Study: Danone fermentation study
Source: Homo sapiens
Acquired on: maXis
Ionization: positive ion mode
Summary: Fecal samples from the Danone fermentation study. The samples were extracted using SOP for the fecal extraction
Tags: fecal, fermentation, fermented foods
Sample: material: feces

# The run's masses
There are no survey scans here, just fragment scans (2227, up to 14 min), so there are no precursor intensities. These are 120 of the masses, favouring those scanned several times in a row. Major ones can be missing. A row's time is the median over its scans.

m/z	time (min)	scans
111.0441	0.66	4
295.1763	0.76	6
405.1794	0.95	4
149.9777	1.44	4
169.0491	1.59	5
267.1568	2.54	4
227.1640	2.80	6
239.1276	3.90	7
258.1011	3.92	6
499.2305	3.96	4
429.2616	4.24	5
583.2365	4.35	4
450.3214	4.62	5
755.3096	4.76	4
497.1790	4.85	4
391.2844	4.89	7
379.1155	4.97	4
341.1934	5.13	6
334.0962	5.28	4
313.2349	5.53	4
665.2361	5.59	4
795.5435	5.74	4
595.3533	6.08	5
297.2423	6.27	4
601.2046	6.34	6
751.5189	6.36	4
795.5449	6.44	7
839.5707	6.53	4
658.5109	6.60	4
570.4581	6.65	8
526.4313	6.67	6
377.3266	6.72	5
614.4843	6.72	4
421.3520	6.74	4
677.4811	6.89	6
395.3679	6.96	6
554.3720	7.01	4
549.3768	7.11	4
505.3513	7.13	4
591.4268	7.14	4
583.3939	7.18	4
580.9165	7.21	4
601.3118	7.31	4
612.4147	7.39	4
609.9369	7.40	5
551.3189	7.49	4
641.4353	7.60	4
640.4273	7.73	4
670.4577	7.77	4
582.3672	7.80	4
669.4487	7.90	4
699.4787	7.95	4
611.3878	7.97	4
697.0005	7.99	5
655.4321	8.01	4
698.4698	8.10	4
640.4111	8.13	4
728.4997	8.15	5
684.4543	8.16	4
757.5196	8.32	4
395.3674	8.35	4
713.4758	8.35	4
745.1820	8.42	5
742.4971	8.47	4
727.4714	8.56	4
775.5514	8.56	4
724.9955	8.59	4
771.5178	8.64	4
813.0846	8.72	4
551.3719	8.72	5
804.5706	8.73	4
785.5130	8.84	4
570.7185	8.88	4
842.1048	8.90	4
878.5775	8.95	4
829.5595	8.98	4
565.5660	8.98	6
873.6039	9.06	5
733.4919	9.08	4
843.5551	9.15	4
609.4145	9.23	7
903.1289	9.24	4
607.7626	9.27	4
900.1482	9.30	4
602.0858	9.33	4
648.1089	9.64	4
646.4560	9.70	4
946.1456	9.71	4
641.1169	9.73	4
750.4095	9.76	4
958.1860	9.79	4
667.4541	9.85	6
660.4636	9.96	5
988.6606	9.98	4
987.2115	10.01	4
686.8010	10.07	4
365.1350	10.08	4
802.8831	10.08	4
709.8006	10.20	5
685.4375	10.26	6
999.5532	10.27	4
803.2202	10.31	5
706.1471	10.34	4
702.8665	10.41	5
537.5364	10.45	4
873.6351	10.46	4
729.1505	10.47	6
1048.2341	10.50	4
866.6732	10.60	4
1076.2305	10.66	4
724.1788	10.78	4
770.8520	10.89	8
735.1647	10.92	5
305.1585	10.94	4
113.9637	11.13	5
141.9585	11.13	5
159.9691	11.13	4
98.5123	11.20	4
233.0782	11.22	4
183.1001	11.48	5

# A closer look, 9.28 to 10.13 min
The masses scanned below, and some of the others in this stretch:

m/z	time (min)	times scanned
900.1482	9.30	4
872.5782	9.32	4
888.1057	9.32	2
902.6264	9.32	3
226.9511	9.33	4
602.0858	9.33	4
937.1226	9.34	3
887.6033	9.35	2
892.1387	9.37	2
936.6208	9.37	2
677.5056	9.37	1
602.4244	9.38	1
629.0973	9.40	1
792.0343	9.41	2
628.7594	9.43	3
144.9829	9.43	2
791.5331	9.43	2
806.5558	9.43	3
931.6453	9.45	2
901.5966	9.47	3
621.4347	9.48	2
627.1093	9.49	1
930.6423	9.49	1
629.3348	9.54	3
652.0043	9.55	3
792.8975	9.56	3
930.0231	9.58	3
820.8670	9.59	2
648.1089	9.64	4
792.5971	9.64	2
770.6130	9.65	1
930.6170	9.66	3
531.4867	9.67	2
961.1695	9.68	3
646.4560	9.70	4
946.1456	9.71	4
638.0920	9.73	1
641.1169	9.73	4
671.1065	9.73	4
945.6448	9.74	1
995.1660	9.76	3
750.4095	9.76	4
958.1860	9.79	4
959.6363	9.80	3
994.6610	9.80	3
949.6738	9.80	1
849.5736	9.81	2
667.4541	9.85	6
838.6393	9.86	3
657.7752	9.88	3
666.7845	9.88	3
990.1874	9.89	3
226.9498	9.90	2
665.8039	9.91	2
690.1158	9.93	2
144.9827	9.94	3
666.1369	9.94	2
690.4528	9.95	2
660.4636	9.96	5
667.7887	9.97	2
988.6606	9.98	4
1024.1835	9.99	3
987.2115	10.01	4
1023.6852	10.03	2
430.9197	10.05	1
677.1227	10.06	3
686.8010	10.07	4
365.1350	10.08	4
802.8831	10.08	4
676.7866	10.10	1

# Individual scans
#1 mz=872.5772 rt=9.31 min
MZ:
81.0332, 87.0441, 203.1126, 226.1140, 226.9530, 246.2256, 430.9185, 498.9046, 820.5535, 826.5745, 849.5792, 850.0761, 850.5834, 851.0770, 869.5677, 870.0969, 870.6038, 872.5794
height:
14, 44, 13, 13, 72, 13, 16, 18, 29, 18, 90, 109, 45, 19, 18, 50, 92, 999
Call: Neutral losses: CH2O2 to 826.5745. Low-mass fragments fit 87.0441 C4H7O2+.

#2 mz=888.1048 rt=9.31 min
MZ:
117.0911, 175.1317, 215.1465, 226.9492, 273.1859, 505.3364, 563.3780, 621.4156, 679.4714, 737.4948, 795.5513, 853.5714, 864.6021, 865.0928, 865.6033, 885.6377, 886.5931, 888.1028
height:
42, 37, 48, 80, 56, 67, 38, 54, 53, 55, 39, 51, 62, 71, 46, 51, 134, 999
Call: Low-mass fragments fit 117.0911 C6H13O2+.

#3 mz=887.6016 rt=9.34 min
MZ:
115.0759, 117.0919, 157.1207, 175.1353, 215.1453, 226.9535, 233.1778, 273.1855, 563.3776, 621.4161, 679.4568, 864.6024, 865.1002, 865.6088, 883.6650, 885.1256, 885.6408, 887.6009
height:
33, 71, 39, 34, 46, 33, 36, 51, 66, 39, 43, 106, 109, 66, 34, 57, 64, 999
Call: Low-mass fragments fit 115.0759 C6H11O2+.

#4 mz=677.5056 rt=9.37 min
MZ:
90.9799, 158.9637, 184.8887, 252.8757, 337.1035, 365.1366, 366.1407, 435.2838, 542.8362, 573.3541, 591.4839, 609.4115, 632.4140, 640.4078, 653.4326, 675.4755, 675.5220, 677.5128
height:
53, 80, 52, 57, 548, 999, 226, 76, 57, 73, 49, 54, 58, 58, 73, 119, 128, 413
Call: Best ion formula, uncertain: C37H70N2NaO7+. This scan alone may not settle the call.

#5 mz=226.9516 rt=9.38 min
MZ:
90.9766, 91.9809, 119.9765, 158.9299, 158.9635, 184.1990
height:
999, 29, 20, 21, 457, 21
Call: Likely salt cluster ion.

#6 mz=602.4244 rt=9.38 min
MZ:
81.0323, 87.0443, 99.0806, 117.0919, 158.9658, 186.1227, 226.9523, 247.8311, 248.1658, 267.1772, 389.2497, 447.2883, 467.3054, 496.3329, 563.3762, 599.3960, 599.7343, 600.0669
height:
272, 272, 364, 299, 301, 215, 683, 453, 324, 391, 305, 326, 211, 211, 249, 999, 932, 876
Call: Low-mass fragments fit 99.0806 C6H11O+, 87.0443 C4H7O2+.

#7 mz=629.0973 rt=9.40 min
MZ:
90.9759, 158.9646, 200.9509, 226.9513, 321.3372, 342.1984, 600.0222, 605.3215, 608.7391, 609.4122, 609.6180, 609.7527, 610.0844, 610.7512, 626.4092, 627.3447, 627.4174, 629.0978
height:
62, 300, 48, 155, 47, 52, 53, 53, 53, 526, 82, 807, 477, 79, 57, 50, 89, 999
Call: Likely inorganic or metal-containing ion. This scan alone may not settle the call.

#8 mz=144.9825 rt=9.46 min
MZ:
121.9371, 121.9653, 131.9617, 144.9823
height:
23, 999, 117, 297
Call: Likely inorganic or metal-containing ion.

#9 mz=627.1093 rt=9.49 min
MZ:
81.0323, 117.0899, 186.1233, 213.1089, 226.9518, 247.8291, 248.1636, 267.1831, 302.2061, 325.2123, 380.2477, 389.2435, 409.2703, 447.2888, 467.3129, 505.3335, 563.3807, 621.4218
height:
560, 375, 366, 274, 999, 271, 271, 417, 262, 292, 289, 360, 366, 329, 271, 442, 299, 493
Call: Best ion formula, uncertain: C20H29N4O15P2+.

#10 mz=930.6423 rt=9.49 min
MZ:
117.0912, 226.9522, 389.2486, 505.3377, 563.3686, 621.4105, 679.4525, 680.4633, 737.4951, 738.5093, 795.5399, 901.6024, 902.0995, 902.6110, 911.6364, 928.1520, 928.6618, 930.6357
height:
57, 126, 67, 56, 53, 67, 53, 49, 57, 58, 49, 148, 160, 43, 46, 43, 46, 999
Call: Neutral losses: C2H4 to 902.6110. Low-mass fragments fit 117.0912 C6H13O2+.

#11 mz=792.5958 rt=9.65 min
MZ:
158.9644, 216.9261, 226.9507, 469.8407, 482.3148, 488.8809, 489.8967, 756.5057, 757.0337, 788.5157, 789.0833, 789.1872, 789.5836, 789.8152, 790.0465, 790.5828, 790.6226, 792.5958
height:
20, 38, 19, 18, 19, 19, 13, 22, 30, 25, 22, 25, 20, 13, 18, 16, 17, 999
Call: The ion is C44H83NNaO9+. Another ion of the same compound would help confirm this.

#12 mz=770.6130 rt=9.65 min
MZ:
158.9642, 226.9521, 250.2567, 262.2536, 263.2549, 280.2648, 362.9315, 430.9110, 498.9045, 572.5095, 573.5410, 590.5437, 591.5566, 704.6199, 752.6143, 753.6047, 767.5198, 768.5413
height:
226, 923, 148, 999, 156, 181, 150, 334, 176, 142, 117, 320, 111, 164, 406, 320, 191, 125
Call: Likely the lipid HexCer 38:2;O3 (C44H83NO9, [M+H]+). Much of the strong signal is not assigned to this ion.

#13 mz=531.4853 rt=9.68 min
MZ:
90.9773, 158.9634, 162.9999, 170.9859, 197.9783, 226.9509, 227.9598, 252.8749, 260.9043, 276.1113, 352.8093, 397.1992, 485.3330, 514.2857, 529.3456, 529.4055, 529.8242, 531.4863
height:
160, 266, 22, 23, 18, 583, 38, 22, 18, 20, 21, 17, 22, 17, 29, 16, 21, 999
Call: The ion is C32H64N2NaO2+. Another ion of the same compound would help confirm this.

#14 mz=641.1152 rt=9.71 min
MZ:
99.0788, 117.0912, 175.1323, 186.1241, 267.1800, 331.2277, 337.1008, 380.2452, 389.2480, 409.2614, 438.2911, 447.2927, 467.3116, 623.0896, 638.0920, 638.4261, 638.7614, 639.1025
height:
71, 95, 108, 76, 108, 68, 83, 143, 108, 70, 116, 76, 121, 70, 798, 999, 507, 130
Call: Best ion formula, uncertain: C30H25O16+. This scan alone may not settle the call. Much of the strong signal is not assigned to this ion.

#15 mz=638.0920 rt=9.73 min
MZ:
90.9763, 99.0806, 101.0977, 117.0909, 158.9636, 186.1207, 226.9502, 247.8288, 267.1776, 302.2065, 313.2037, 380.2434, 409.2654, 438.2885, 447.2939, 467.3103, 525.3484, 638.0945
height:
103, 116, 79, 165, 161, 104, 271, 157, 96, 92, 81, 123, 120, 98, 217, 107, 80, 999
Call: Low-mass fragments fit 117.0909 C6H13O2+, 99.0806 C6H11O+.

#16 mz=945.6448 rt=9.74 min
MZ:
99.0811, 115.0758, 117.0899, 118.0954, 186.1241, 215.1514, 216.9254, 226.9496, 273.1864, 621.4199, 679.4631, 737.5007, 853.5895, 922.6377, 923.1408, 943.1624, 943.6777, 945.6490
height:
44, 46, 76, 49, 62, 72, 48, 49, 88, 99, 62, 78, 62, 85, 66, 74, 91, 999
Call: Low-mass fragments fit 115.0758 C6H11O2+, 99.0811 C6H11O+.

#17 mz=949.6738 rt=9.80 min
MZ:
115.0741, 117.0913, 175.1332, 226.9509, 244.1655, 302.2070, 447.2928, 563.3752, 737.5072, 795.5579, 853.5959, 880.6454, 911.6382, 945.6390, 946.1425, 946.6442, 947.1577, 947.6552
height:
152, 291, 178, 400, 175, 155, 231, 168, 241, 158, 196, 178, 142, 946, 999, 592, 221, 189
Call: Low-mass fragments fit 117.0913 C6H13O2+.

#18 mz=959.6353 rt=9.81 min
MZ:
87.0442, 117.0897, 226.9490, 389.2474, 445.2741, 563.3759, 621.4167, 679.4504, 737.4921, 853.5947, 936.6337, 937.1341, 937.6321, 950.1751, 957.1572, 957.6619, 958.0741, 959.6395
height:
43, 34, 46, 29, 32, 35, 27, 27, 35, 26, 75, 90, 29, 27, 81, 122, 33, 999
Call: Low-mass fragments fit 87.0442 C4H7O2+.

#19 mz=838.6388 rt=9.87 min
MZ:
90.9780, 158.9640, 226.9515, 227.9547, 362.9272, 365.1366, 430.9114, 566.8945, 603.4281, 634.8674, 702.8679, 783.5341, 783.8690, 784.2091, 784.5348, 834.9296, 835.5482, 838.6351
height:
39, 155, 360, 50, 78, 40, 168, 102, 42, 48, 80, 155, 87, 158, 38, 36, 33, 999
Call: Best ion formula, uncertain: C46H89NNaO10+. Another ion of the same compound would help confirm this. Much of the strong signal is not assigned to this ion.

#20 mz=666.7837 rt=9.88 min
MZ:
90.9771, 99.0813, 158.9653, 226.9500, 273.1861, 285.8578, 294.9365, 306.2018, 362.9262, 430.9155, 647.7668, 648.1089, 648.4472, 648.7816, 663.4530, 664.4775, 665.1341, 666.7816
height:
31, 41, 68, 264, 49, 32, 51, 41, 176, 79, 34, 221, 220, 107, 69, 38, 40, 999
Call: Likely inorganic or metal-containing ion. This scan alone may not settle the call.

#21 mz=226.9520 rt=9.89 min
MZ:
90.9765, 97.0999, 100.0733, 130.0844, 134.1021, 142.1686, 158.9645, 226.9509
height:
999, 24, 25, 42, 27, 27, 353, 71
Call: Likely salt cluster ion.

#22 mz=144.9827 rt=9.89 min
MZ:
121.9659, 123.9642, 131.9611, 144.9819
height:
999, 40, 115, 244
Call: Likely inorganic or metal-containing ion.

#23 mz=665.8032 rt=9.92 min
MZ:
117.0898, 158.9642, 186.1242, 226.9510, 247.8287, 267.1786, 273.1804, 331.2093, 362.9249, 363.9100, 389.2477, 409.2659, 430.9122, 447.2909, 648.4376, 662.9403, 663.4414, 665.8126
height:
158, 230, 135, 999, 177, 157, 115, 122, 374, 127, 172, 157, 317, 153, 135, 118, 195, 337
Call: Likely inorganic or metal-containing ion.

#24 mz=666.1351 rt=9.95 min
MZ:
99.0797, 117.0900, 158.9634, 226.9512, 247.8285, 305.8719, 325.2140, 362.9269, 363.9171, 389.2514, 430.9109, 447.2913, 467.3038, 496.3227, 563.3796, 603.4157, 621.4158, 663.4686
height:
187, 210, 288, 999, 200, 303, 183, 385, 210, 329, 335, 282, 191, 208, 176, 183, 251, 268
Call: Best ion formula, uncertain: C21H30N7O14P2+. This scan alone may not settle the call.

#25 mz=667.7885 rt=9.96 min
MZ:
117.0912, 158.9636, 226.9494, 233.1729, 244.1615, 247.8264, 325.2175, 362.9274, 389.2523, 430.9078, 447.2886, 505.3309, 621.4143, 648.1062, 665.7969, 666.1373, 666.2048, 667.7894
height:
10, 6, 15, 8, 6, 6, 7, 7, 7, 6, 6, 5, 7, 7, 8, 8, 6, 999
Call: Likely inorganic or metal-containing ion. This scan alone may not settle the call.

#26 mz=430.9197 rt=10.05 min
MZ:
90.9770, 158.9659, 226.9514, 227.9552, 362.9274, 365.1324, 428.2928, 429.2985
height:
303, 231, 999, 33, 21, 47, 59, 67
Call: Likely inorganic or metal-containing ion.

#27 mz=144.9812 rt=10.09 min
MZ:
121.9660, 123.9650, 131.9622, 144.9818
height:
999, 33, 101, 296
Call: Likely inorganic or metal-containing ion.

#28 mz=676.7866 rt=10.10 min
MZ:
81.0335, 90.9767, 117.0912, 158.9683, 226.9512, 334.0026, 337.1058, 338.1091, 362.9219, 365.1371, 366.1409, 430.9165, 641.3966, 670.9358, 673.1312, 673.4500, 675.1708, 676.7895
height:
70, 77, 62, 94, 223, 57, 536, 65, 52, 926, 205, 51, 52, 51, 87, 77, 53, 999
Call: Low-mass fragments fit 117.0912 C6H13O2+, 81.0335 C5H5O+.

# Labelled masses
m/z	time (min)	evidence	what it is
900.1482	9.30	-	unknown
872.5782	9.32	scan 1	unknown
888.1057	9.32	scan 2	unknown
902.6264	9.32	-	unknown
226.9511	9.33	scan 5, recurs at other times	probably a salt cluster ion (perhaps background, or a peak's tail)
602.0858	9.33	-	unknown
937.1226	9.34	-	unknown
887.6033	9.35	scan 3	unknown
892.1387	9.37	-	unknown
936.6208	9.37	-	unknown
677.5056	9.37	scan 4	tentatively C37H70N2NaO7+
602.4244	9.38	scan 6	unknown
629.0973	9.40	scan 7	probably an inorganic or metal-containing ion
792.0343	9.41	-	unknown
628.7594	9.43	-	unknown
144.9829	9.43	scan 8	probably an inorganic or metal-containing ion
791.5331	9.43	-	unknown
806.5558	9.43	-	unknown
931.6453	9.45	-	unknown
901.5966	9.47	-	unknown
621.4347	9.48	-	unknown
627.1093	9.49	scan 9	tentatively C20H29N4O15P2+
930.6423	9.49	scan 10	unknown
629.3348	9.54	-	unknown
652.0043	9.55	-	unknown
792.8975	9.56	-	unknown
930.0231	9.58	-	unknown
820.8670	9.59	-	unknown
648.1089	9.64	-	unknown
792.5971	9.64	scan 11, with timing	probably [M+Na]+ of the molecule that gives 770.6130 (likely HexCer 38:2;O3)
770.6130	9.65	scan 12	likely HexCer 38:2;O3, C44H83NO9 [M+H]+ (the spectrum may be mixed)
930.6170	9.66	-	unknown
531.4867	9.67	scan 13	probably C32H64N2NaO2+
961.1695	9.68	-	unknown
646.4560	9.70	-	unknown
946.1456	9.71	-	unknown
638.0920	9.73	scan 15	unknown
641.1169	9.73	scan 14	tentatively C30H25O16+ (the spectrum may be mixed)
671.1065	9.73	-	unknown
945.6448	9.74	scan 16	unknown
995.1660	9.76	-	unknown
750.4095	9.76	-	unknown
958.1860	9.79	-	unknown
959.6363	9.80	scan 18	unknown
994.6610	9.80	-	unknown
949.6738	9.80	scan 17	unknown
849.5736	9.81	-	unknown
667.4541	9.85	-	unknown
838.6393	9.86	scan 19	tentatively C46H89NNaO10+ (the spectrum may be mixed)
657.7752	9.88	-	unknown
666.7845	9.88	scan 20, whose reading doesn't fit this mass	unknown
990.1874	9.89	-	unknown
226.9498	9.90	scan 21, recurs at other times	probably a salt cluster ion (perhaps background, or a peak's tail)
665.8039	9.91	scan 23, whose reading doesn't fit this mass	unknown
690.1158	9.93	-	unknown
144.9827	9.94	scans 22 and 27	probably an inorganic or metal-containing ion
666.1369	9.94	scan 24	tentatively C21H30N7O14P2+
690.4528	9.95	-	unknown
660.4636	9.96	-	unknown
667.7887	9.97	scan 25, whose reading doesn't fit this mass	unknown
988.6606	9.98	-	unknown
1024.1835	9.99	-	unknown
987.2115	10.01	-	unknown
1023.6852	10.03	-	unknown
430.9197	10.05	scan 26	probably an inorganic or metal-containing ion
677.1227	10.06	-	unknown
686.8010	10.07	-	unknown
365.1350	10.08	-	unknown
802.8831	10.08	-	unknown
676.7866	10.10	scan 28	unknown

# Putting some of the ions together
- At 9.65 min, 2 masses probably come from one molecule, likely HexCer 38:2;O3 (C44H83NO9): 770.6130 [M+H]+ and 792.5971 [M+Na]+.